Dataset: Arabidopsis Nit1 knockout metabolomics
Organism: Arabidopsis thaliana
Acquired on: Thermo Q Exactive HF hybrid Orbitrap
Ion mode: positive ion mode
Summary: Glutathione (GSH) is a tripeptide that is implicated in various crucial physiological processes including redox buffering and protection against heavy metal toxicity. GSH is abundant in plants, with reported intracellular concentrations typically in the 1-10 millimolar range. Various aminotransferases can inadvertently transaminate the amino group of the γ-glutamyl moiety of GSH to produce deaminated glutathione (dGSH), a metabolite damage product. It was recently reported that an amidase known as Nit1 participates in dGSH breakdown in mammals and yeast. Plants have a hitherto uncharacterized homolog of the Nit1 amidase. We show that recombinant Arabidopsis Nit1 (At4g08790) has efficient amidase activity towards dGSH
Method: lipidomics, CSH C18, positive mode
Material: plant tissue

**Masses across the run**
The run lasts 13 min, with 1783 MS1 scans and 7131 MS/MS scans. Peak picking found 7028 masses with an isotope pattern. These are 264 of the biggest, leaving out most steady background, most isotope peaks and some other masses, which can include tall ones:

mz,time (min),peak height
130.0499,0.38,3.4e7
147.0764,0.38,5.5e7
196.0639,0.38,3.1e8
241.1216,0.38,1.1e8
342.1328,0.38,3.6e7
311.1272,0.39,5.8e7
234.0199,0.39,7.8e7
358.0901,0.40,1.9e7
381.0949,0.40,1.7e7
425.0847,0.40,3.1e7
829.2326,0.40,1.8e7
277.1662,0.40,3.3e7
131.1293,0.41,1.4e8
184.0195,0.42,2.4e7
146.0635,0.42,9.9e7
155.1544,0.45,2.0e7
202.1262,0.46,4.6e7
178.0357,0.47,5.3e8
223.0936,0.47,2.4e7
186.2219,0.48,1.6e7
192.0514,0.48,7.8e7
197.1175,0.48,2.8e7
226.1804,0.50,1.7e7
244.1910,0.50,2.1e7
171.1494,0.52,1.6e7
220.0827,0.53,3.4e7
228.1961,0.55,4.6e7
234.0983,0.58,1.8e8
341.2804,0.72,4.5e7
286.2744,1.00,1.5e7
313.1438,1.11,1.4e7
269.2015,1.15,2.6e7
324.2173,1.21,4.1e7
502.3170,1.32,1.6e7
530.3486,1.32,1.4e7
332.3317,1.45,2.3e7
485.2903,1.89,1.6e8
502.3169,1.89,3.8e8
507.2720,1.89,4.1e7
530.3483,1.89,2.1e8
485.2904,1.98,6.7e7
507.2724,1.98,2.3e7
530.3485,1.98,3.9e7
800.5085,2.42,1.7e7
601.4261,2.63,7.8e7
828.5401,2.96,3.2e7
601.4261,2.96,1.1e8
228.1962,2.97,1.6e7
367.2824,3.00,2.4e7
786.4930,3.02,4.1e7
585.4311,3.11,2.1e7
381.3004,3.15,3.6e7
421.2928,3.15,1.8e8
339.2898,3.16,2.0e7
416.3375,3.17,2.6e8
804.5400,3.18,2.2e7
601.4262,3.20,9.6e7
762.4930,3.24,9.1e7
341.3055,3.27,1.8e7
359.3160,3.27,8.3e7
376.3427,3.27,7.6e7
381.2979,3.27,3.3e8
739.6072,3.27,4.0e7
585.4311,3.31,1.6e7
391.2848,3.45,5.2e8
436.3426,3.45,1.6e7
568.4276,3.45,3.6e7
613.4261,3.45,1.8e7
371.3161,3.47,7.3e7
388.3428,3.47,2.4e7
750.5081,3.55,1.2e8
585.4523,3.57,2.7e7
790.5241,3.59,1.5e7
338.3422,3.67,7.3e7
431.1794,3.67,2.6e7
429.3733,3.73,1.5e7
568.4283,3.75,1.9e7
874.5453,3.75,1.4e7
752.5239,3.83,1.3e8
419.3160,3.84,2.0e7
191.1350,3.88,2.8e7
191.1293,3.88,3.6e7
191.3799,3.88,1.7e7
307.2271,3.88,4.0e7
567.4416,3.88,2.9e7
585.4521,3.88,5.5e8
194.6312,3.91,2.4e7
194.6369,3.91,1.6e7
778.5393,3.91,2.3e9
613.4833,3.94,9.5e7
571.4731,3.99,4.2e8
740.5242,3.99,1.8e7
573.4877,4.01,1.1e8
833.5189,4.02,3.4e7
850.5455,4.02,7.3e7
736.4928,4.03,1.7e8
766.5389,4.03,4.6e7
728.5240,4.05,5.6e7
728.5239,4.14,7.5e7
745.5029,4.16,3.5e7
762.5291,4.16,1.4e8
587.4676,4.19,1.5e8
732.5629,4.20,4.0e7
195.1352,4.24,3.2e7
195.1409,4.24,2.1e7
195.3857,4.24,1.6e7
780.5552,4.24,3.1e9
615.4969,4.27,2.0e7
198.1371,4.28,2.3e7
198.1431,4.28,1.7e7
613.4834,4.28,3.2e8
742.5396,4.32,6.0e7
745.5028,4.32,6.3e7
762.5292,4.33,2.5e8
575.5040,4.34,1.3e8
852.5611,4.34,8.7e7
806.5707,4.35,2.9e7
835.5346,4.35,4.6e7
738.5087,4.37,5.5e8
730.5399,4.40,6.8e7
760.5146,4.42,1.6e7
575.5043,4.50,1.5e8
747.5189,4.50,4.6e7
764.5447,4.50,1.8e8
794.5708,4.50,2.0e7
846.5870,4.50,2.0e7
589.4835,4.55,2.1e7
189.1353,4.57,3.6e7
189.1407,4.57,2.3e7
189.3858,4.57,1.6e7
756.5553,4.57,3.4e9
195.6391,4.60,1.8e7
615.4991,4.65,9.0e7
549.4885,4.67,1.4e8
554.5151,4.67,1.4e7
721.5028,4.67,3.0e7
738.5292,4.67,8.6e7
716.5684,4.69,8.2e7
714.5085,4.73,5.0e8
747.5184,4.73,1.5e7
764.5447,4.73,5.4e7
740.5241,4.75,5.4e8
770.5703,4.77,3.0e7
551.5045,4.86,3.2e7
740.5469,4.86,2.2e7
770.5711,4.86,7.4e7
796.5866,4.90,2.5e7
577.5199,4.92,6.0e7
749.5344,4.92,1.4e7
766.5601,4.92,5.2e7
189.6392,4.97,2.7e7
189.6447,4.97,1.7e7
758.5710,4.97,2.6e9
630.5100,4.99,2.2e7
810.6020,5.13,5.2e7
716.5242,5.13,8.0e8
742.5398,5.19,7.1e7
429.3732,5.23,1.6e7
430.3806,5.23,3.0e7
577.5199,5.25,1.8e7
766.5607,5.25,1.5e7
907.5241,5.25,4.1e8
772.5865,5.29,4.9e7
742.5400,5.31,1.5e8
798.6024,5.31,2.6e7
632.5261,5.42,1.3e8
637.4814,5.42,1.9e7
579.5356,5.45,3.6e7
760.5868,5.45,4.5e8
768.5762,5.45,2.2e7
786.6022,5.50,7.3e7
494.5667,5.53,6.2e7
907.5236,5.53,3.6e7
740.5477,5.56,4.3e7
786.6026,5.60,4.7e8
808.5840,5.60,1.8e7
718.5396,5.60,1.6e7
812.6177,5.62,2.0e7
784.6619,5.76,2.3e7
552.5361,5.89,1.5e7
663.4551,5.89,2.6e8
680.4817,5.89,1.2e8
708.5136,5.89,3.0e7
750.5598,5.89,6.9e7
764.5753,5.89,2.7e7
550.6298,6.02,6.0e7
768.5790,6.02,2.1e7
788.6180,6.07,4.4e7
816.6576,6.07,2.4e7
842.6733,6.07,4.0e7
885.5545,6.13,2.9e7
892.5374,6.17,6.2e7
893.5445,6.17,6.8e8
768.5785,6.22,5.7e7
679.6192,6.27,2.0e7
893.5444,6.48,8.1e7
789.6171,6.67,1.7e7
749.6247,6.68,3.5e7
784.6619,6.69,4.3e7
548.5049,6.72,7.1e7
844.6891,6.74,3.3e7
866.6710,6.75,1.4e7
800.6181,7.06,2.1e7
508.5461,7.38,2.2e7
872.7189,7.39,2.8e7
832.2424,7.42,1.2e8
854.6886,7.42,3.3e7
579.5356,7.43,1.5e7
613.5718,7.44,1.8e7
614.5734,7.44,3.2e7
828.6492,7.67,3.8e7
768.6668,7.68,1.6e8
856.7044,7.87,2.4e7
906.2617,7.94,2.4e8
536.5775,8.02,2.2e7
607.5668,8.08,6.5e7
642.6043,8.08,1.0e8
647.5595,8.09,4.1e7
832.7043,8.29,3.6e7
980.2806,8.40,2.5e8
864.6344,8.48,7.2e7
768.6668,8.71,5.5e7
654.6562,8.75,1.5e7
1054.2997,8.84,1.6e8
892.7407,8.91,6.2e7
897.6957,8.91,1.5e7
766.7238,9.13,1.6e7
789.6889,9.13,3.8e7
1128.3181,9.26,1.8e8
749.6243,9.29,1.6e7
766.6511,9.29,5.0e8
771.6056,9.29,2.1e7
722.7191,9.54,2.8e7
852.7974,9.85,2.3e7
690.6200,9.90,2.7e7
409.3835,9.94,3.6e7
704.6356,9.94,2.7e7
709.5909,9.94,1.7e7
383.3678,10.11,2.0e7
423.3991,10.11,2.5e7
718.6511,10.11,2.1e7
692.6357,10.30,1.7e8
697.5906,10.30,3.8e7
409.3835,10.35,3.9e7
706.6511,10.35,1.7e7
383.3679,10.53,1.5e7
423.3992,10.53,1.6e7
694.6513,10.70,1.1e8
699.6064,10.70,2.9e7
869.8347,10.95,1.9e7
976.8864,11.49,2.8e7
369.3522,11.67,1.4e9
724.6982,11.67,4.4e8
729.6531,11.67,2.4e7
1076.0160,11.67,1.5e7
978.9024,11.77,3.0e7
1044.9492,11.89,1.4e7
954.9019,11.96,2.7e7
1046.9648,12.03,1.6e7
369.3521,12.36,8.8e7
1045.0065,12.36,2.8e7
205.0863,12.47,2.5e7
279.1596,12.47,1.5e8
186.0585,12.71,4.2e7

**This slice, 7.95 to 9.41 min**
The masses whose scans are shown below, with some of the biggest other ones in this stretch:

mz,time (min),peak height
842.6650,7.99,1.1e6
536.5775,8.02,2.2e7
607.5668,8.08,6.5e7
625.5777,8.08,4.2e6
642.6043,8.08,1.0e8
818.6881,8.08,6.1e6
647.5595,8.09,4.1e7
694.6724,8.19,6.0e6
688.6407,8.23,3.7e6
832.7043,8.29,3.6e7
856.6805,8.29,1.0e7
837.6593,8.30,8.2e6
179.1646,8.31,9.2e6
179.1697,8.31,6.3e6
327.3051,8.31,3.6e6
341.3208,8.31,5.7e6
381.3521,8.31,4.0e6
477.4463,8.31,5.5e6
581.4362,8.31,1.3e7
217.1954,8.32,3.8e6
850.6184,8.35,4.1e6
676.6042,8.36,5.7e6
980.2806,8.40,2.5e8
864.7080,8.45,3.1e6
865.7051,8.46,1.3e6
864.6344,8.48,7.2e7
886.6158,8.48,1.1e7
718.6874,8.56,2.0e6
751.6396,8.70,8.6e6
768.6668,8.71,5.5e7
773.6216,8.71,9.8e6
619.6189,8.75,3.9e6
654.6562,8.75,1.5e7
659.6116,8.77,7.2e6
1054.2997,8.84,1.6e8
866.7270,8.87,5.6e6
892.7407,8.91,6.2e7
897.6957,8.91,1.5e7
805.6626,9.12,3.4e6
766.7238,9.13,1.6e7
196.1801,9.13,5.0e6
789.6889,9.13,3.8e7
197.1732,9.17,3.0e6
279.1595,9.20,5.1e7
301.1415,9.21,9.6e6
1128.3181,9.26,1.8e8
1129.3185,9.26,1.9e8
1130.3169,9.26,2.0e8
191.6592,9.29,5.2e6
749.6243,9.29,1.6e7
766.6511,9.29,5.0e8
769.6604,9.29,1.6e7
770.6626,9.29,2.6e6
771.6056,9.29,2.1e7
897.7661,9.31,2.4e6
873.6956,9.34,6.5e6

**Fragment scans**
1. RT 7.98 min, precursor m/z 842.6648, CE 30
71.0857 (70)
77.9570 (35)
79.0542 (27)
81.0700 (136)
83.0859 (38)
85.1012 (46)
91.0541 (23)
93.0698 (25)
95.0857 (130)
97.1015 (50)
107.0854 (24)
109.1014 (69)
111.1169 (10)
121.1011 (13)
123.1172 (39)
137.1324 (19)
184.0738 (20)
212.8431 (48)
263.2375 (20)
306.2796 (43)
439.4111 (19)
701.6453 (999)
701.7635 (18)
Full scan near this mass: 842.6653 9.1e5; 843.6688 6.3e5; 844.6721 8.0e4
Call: Level 3: PE 43:2 | C48H92NO8P | [M+H]+. Sum composition; the individual chains are not resolved.
Peak assignments: 701.6453 C46H85O4+ | 306.2796 C20H36NO+ | 109.1014 C8H13+ | 97.1015 C7H13+ | 95.0857 C7H11+ | 85.1012 C6H13+ | 81.0700 C6H9+ | 71.0857 C5H11+

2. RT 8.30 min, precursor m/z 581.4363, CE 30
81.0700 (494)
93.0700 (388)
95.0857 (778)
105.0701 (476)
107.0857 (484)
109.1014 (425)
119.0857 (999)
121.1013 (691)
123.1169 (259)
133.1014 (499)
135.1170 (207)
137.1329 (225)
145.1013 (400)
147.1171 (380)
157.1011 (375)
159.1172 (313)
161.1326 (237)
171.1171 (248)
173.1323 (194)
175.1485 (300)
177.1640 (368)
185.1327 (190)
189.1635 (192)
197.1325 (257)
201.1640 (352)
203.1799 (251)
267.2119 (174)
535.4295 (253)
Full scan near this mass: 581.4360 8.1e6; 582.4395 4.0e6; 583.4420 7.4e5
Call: Ion formula probably C41H57O2+.
Peak assignments: 535.4295 C40H55+ (CH2O2 lost) | 267.2119 C20H27+ | 203.1799 C15H23+ | 201.1640 C15H21+ | 197.1325 C15H17+ | 189.1635 C14H21+ | 185.1327 C14H17+ | 177.1640 C13H21+ | 175.1485 C13H19+ | 173.1323 C13H17+ | 171.1171 C13H15+ | 161.1326 C12H17+ | 159.1172 C12H15+ | 157.1011 C12H13+ | 147.1171 C11H15+ | 145.1013 C11H13+ | 137.1329 C10H17+ | 135.1170 C10H15+ | 133.1014 C10H13+ | 123.1169 C9H15+ | 121.1013 C9H13+ | 119.0857 C9H11+ | 109.1014 C8H13+ | 107.0857 C8H11+ | 105.0701 C8H9+ | 95.0857 C7H11+ | 93.0700 C7H9+ | 81.0700 C6H9+

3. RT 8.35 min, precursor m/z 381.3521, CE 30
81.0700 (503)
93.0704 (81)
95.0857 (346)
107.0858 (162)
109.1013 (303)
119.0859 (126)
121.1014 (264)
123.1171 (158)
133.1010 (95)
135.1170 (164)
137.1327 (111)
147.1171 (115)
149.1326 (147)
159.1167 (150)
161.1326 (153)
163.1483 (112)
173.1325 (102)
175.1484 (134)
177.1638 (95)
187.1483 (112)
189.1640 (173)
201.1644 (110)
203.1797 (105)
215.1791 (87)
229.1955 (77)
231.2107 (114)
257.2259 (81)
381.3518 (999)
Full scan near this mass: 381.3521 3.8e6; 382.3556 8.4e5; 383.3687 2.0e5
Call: Composition C28H45+; not identified further. Class: Steroids and steroid derivatives.
Peak assignments: 381.3518 C28H45+ (precursor) | 257.2259 C19H29+ | 231.2107 C17H27+ | 229.1955 C17H25+ | 215.1791 C16H23+ | 203.1797 C15H23+ | 201.1644 C15H21+ | 189.1640 C14H21+ | 187.1483 C14H19+ | 177.1638 C13H21+ | 175.1484 C13H19+ | 173.1325 C13H17+ | 163.1483 C12H19+ | 161.1326 C12H17+ | 159.1167 C12H15+ | 149.1326 C11H17+ | 147.1171 C11H15+ | 137.1327 C10H17+ | 135.1170 C10H15+ | 133.1010 C10H13+ | 123.1171 C9H15+ | 121.1014 C9H13+ | 119.0859 C9H11+ | 109.1013 C8H13+ | 107.0858 C8H11+ | 95.0857 C7H11+ | 93.0704 C7H9+ | 81.0700 C6H9+

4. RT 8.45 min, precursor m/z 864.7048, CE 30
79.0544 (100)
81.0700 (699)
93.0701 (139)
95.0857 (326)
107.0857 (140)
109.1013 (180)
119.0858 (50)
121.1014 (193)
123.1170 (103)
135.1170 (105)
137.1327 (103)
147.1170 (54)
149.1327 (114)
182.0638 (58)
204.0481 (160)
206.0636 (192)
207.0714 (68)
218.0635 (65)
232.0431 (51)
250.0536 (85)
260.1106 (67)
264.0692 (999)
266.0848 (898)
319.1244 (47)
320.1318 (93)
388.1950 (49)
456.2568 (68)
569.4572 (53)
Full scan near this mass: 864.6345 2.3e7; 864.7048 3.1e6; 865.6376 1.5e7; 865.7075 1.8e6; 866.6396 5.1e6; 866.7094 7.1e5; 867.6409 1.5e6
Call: Small ions: 149.1327 C11H17+, 147.1170 C11H15+, 137.1327 C10H17+, 135.1170 C10H15+, 123.1170 C9H15+, 121.1014 C9H13+, 119.0858 C9H11+, 109.1013 C8H13+, 107.0857 C8H11+, 95.0857 C7H11+, 93.0701 C7H9+, 81.0700 C6H9+, 79.0544 C6H7+. Formula: undetermined. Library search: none. The spectrum may be mixed.

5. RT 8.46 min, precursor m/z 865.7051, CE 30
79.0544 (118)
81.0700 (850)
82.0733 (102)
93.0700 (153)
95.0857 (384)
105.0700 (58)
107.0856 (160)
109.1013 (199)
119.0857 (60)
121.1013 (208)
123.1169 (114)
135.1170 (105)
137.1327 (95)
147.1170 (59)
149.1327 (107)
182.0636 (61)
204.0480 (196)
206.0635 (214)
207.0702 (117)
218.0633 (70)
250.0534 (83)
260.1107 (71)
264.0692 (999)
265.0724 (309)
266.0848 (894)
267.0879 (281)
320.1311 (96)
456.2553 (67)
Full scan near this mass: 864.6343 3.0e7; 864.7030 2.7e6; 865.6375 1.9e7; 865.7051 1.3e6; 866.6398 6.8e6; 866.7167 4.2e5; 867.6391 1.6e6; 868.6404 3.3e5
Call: Small ions: 149.1327 C11H17+, 147.1170 C11H15+, 137.1327 C10H17+, 135.1170 C10H15+, 123.1169 C9H15+, 121.1013 C9H13+, 119.0857 C9H11+, 109.1013 C8H13+, 107.0856 C8H11+, 105.0700 C8H9+, 95.0857 C7H11+, 93.0700 C7H9+, 81.0700 C6H9+, 79.0544 C6H7+. Formula: undetermined. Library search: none. The spectrum may be mixed.

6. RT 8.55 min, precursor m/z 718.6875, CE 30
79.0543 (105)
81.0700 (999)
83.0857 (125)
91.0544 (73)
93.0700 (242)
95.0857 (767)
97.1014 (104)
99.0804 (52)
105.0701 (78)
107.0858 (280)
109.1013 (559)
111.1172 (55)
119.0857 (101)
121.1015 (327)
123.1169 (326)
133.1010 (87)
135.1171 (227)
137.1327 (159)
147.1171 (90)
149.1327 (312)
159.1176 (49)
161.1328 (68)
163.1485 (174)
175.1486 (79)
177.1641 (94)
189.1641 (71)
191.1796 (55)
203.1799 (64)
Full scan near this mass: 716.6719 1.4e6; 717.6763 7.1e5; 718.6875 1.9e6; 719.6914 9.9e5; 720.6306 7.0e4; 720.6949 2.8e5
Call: Formula C50H84O ([M+NH4]+), rings plus double bonds: 9. No structure assigned.
Peak assignments: 203.1799 C15H23+ | 191.1796 C14H23+ | 189.1641 C14H21+ | 177.1641 C13H21+ | 175.1486 C13H19+ | 163.1485 C12H19+ | 161.1328 C12H17+ | 159.1176 C12H15+ | 149.1327 C11H17+ | 147.1171 C11H15+ | 137.1327 C10H17+ | 135.1171 C10H15+ | 133.1010 C10H13+ | 123.1169 C9H15+ | 121.1015 C9H13+ | 119.0857 C9H11+ | 111.1172 C8H15+ | 109.1013 C8H13+ | 107.0858 C8H11+ | 105.0701 C8H9+ | 99.0804 C6H11O+ | 97.1014 C7H13+ | 95.0857 C7H11+ | 93.0700 C7H9+ | 91.0544 C7H7+ | 83.0857 C6H11+ | 81.0700 C6H9+ | 79.0543 C6H7+

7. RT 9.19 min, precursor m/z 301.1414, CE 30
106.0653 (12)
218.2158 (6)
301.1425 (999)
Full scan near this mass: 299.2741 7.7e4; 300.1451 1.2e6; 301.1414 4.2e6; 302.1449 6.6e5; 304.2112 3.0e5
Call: Ion formula probably C16H22NaO4+. A better scan would help confirm this.

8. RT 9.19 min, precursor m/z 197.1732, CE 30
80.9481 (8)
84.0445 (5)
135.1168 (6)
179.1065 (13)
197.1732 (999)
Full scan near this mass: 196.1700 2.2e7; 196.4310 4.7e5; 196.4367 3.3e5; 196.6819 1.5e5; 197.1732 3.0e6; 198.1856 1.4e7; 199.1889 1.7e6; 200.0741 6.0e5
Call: Composition C12H22NO+; not identified further. The selected precursor is its M+1 isotope peak.

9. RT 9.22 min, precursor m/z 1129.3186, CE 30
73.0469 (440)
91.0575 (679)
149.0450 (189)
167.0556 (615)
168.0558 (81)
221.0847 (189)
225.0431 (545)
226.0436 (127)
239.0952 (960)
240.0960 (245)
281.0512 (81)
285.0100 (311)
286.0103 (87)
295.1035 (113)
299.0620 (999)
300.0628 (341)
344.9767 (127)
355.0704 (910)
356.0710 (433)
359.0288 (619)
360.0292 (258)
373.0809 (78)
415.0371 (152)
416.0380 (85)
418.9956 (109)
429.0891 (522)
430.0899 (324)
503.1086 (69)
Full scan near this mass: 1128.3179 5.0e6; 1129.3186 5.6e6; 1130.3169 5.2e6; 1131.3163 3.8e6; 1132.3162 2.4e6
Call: Likely siloxane background ion.

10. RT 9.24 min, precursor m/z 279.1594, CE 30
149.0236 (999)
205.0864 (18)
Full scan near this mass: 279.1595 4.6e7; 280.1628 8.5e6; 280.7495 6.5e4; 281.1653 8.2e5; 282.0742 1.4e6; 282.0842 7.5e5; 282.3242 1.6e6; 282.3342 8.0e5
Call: [M+H]+ of C16H22O4; a weak lead is Dibutyl phthalate, CCCCOC(=O)c1ccccc1C(=O)OCCCC or something close to it. Class: Benzene and substituted derivatives.
Peak assignments: 149.0236 C8H5O3+
Chance of each structure for C16H22O4 [M+H]+: Dibutyl phthalate, CCCCOC(=O)c1ccccc1C(=O)OCCCC 0.47 | Diisobutyl phthalate, CC(C)COC(=O)c1ccccc1C(=O)OCC(C)C 0.07 | Octyl hydrogen phthalate, CCCCCCCCOC(=O)c1ccccc1C(=O)O 0.06 | MEHP, CCCCC(CC)COC(=O)c1ccccc1C(=O)O 0.04 | none of these 0.36

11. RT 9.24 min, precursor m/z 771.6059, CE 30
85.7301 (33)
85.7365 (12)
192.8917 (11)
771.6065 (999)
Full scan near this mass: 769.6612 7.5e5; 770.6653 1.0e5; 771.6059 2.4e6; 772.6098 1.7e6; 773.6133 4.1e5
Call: Ion formula probably C53H80NaO2+. This ion alone may not settle the call.

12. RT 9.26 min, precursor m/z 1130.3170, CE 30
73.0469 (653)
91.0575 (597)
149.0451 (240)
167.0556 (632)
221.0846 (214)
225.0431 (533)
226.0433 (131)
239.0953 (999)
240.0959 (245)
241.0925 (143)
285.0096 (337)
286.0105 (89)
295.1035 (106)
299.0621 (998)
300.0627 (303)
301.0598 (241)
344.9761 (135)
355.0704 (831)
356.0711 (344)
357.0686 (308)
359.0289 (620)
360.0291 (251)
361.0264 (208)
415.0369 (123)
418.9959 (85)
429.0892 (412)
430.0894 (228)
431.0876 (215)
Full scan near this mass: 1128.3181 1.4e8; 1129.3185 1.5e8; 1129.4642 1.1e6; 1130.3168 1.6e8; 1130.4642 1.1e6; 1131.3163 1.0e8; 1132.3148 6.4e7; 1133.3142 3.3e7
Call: Likely siloxane background ion.

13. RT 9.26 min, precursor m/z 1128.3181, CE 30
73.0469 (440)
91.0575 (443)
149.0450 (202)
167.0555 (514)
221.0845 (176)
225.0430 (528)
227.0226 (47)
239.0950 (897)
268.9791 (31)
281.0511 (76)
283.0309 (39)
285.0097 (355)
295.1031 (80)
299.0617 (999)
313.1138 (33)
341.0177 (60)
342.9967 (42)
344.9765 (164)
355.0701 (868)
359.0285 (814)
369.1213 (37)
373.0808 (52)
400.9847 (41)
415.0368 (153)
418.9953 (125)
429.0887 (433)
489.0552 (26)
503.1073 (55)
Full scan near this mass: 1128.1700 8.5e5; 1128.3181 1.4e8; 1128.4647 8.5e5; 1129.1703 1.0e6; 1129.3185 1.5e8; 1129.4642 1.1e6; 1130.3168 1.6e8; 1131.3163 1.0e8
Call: Likely siloxane background ion.

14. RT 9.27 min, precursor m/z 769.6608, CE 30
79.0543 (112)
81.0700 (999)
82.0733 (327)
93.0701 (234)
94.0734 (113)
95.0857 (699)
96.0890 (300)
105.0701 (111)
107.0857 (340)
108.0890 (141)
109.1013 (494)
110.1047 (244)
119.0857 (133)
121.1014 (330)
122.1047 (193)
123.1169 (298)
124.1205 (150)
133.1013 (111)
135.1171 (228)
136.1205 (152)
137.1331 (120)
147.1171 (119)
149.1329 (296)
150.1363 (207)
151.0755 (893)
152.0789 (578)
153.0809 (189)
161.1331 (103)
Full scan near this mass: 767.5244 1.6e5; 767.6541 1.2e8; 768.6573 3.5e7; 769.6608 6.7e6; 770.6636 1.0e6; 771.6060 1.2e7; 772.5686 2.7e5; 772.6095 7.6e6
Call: Small ions: 161.1331 C12H17+, 151.0755 C9H11O2+, 149.1329 C11H17+, 147.1171 C11H15+, 137.1331 C10H17+, 135.1171 C10H15+, 133.1013 C10H13+, 123.1169 C9H15+, 121.1014 C9H13+, 119.0857 C9H11+, 109.1013 C8H13+, 107.0857 C8H11+, 105.0701 C8H9+, 95.0857 C7H11+, 93.0701 C7H9+, 81.0700 C6H9+, 79.0543 C6H7+. Formula: undetermined. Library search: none.

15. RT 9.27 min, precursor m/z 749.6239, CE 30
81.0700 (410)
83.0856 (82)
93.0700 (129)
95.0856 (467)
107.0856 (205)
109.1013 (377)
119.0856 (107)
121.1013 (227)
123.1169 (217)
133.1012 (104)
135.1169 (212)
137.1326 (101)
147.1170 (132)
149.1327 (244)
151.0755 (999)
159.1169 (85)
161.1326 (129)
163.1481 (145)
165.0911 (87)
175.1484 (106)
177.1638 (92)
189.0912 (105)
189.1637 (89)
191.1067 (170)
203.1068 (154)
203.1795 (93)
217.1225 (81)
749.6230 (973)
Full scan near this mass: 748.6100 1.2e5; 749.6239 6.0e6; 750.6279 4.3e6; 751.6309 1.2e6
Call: Comes out with scan 11, and the two masses fit one molecule, C53H80O2, as [M+Na]+ there and [M+H]+ here. The ion is then C53H81O2+.
Peak assignments: 749.6230 C53H81O2+ (precursor) | 217.1225 C14H17O2+ | 203.1795 C15H23+ | 203.1068 C13H15O2+ | 191.1067 C12H15O2+ | 189.1637 C14H21+ | 189.0912 C12H13O2+ | 177.1638 C13H21+ | 175.1484 C13H19+ | 165.0911 C10H13O2+ | 163.1481 C12H19+ | 161.1326 C12H17+ | 159.1169 C12H15+ | 151.0755 C9H11O2+ | 149.1327 C11H17+ | 147.1170 C11H15+ | 137.1326 C10H17+ | 135.1169 C10H15+ | 133.1012 C10H13+ | 123.1169 C9H15+ | 121.1013 C9H13+ | 119.0856 C9H11+ | 109.1013 C8H13+ | 107.0856 C8H11+ | 95.0856 C7H11+ | 93.0700 C7H9+ | 83.0856 C6H11+ | 81.0700 C6H9+
Chance of each structure for C53H80O2 [M+H]+: Plastoquinone, CC(C)=CCCC(C)=CCCC(C)=CCCC(C)=CCCC(C)=CCCC(C)=CCCC(C)=CCCC(C)=CCCC(C)=CCC1=CC(=O)C(C)=C(C)C1=O 0.23 | CC(C)=CCCC(C)=CCCC(C)=CCCC(C)=CCCC(C)=CCCC=C(C)CCC(C)=CCCC(C)=CCCC(C)=CCC1=CC(=O)C(C)=C(C)C1=O 0.04 | none of these 0.73

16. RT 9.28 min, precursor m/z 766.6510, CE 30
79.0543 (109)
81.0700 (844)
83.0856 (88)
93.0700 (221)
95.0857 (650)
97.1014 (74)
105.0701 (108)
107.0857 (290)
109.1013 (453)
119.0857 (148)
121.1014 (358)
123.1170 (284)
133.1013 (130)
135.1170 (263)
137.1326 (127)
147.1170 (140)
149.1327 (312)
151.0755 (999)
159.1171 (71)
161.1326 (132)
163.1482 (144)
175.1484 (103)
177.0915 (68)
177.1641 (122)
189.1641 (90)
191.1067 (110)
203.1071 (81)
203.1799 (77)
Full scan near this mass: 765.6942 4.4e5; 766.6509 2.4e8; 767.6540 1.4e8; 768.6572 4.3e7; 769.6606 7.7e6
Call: Comes out with scan 11, and together they fit one molecule, C53H80O2, as [M+Na]+ there and [M+NH4]+ here. Tentatively Plastoquinone, CC(C)=CCCC(C)=CCCC(C)=CCCC(C)=CCCC(C)=CCCC(C)=CCCC(C)=CCCC(C)=CCCC(C)=CCC1=CC(=O)C(C)=C(C)C1=O (C53H80O2, [M+NH4]+). Class: Prenol lipids.
Peak assignments: 203.1799 C15H23+ | 203.1071 C13H15O2+ | 191.1067 C12H15O2+ | 189.1641 C14H21+ | 177.1641 C13H21+ | 177.0915 C11H13O2+ | 175.1484 C13H19+ | 163.1482 C12H19+ | 161.1326 C12H17+ | 159.1171 C12H15+ | 151.0755 C9H11O2+ | 149.1327 C11H17+ | 147.1170 C11H15+ | 137.1326 C10H17+ | 135.1170 C10H15+ | 133.1013 C10H13+ | 123.1170 C9H15+ | 121.1014 C9H13+ | 119.0857 C9H11+ | 109.1013 C8H13+ | 107.0857 C8H11+ | 105.0701 C8H9+ | 97.1014 C7H13+ | 95.0857 C7H11+ | 93.0700 C7H9+ | 83.0856 C6H11+ | 81.0700 C6H9+ | 79.0543 C6H7+
Chance of each structure for C53H80O2 [M+NH4]+: Plastoquinone, CC(C)=CCCC(C)=CCCC(C)=CCCC(C)=CCCC(C)=CCCC(C)=CCCC(C)=CCCC(C)=CCCC(C)=CCC1=CC(=O)C(C)=C(C)C1=O 0.67 | none of these 0.33

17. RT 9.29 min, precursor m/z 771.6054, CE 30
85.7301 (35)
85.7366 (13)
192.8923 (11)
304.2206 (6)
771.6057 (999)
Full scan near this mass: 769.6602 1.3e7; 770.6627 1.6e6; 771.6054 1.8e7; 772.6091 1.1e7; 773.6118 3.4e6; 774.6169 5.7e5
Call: Appears at about the same time as scan 16, and the two masses fit one molecule, C53H80O2, as [M+NH4]+ there and [M+Na]+ here. The ion is then C53H80NaO2+.

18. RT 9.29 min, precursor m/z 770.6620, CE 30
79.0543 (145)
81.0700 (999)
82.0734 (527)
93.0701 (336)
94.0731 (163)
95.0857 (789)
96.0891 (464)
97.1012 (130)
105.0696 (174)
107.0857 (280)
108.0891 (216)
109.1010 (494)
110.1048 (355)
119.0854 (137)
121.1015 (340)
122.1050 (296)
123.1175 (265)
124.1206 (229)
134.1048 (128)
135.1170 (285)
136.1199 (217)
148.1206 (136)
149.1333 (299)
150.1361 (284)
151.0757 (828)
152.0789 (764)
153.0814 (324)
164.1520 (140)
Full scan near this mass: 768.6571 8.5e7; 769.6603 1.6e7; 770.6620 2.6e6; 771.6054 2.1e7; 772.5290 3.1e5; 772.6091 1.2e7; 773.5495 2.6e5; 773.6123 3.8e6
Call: Small ions: 151.0757 C9H11O2+, 135.1170 C10H15+, 123.1175 C9H15+, 121.1015 C9H13+, 119.0854 C9H11+, 109.1010 C8H13+, 107.0857 C8H11+, 105.0696 C8H9+, 97.1012 C7H13+, 95.0857 C7H11+, 93.0701 C7H9+, 81.0700 C6H9+, 79.0543 C6H7+. Formula: undetermined. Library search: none.

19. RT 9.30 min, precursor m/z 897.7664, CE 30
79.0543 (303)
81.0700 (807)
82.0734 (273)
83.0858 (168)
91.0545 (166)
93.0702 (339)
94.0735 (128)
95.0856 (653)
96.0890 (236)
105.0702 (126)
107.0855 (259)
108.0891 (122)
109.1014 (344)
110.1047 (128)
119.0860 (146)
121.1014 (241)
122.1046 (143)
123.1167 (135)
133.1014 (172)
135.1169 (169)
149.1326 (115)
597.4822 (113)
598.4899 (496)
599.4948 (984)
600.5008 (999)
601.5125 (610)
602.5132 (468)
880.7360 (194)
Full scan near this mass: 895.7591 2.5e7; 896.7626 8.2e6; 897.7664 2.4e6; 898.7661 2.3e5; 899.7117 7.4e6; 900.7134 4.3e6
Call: Small ions: 149.1326 C11H17+, 135.1169 C10H15+, 133.1014 C10H13+, 123.1167 C9H15+, 121.1014 C9H13+, 119.0860 C9H11+, 109.1014 C8H13+, 107.0855 C8H11+, 105.0702 C8H9+, 95.0856 C7H11+, 93.0702 C7H9+, 91.0545 C7H7+, 83.0858 C6H11+, 81.0700 C6H9+, 79.0543 C6H7+. Commonly read as 91.0545 (benzyl or tropylium), though other structures fit. Formula: undetermined. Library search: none. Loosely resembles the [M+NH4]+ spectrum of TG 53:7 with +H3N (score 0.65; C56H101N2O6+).

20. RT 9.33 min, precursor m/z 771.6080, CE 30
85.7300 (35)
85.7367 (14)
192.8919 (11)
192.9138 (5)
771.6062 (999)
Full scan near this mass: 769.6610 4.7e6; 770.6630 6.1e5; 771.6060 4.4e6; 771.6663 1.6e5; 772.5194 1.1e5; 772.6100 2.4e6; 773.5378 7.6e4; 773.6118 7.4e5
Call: Elutes with scan 16, and the two masses fit one molecule, C53H80O2, as [M+NH4]+ there and [M+Na]+ here. The ion is then C53H80NaO2+.

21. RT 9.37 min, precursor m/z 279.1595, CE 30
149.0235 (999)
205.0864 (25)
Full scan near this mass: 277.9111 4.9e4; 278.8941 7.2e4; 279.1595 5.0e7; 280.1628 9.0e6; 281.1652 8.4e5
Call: [M+H]+ of C16H22O4; a weak lead is Dibutyl phthalate, CCCCOC(=O)c1ccccc1C(=O)OCCCC or something close to it. Class: Benzene and substituted derivatives.
Peak assignments: 149.0235 C8H5O3+
Chance of each structure for C16H22O4 [M+H]+: Dibutyl phthalate, CCCCOC(=O)c1ccccc1C(=O)OCCCC 0.48 | Diisobutyl phthalate, CC(C)COC(=O)c1ccccc1C(=O)OCC(C)C 0.07 | Octyl hydrogen phthalate, CCCCCCCCOC(=O)c1ccccc1C(=O)O 0.05 | none of these 0.40

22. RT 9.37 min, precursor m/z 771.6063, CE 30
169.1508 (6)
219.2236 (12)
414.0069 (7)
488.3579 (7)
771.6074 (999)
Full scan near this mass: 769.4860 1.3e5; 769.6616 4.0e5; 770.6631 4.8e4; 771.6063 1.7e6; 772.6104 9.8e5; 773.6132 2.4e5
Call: Comes out with scan 16, and together they fit one molecule, C53H80O2, as [M+NH4]+ there and [M+Na]+ here. The ion is then C53H80NaO2+.

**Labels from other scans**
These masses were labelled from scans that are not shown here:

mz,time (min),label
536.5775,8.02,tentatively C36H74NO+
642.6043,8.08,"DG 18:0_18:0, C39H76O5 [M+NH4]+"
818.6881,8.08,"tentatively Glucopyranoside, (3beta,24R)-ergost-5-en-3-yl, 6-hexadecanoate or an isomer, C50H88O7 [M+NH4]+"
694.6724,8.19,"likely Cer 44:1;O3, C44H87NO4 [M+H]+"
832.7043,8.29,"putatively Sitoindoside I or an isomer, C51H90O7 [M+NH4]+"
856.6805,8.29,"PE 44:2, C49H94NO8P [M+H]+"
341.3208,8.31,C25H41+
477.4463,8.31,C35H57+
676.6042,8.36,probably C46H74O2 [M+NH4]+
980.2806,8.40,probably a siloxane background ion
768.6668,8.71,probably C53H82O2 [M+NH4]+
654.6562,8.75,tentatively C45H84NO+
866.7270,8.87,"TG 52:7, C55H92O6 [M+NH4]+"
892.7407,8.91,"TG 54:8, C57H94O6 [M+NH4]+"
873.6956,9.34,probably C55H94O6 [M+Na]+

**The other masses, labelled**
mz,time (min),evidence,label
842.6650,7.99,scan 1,"PE 43:2, C48H92NO8P [M+H]+"
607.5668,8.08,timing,probably [M+H-H2O]+ of the molecule that gives 642.6043 (DG 18:0_18:0)
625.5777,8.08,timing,probably [M+H]+ of the molecule that gives 642.6043 (DG 18:0_18:0)
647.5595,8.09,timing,probably [M+Na]+ of the molecule that gives 642.6043 (DG 18:0_18:0)
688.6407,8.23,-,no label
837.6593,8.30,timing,probably [M+Na]+ of the molecule that gives 832.7043 (putatively Sitoindoside I or an isomer)
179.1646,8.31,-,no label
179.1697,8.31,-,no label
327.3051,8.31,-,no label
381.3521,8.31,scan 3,C28H45+
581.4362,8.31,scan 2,tentatively C41H57O2+
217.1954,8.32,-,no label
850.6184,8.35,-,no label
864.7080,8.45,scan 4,no label
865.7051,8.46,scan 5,no label
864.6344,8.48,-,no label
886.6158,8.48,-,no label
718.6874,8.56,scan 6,probably C50H84O [M+NH4]+
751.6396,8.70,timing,probably [M+H]+ of the molecule that gives 768.6668 (C53H82O2)
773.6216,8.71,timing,probably [M+Na]+ of the molecule that gives 768.6668 (C53H82O2)
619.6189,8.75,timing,probably [M+H-H2O]+ of the molecule that gives 654.6562 (tentatively C45H80O)
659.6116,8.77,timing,probably [M+Na]+ of the molecule that gives 654.6562 (tentatively C45H80O)
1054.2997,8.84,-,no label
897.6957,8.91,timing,probably [M+Na]+ of the molecule that gives 892.7407 (TG 54:8)
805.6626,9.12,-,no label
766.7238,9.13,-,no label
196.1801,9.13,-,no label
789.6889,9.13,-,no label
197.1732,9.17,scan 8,perhaps an isotope peak of C12H22NO+
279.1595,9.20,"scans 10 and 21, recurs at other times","tentatively Dibutyl phthalate or an isomer, C16H22O4 [M+H]+, usually a lab contaminant (perhaps background, or a peak's tail)"
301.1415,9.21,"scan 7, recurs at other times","tentatively C16H22NaO4+ (perhaps background, or a peak's tail)"
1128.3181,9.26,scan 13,probably a siloxane background ion
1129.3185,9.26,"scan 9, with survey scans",probably an isotope peak of 1128.3181
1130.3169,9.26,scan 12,probably a siloxane background ion
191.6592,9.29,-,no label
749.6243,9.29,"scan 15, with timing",probably [M+H]+ of the molecule that gives 766.6511 (tentatively Plastoquinone)
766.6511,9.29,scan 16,"tentatively Plastoquinone, C53H80O2 [M+NH4]+"
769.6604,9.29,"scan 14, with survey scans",probably an isotope peak of 766.6511
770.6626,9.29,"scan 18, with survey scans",probably an isotope peak of 766.6511
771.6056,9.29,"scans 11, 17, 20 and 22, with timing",probably [M+Na]+ of the molecule that gives 766.6511 (tentatively Plastoquinone)
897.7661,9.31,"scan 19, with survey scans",probably an isotope peak of 894.7560

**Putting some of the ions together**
- At 8.08 min, 4 masses probably come from one molecule, DG 18:0_18:0 (C39H76O5): 642.6043 [M+NH4]+, 625.5777 [M+H]+, 647.5595 [M+Na]+ and 607.5668 [M+H-H2O]+.
- At 8.29 min, 2 masses probably come from one molecule, putatively Sitoindoside I or an isomer (C51H90O7): 832.7043 [M+NH4]+ and 837.6593 [M+Na]+.
- At 8.71 min, 3 masses probably come from one molecule, C53H82O2: 768.6668 [M+NH4]+, 751.6396 [M+H]+ and 773.6216 [M+Na]+.
- At 8.75 min, 3 masses probably come from one molecule, C45H80O: 654.6562 [M+NH4]+, 659.6116 [M+Na]+ and 619.6189 [M+H-H2O]+.
- At 8.91 min, 2 masses probably come from one molecule, TG 54:8 (C57H94O6): 892.7407 [M+NH4]+ and 897.6957 [M+Na]+.
- At 9.29 min, 3 masses probably come from one molecule, tentatively Plastoquinone (C53H80O2): 766.6511 [M+NH4]+, 749.6243 [M+H]+ and 771.6056 [M+Na]+.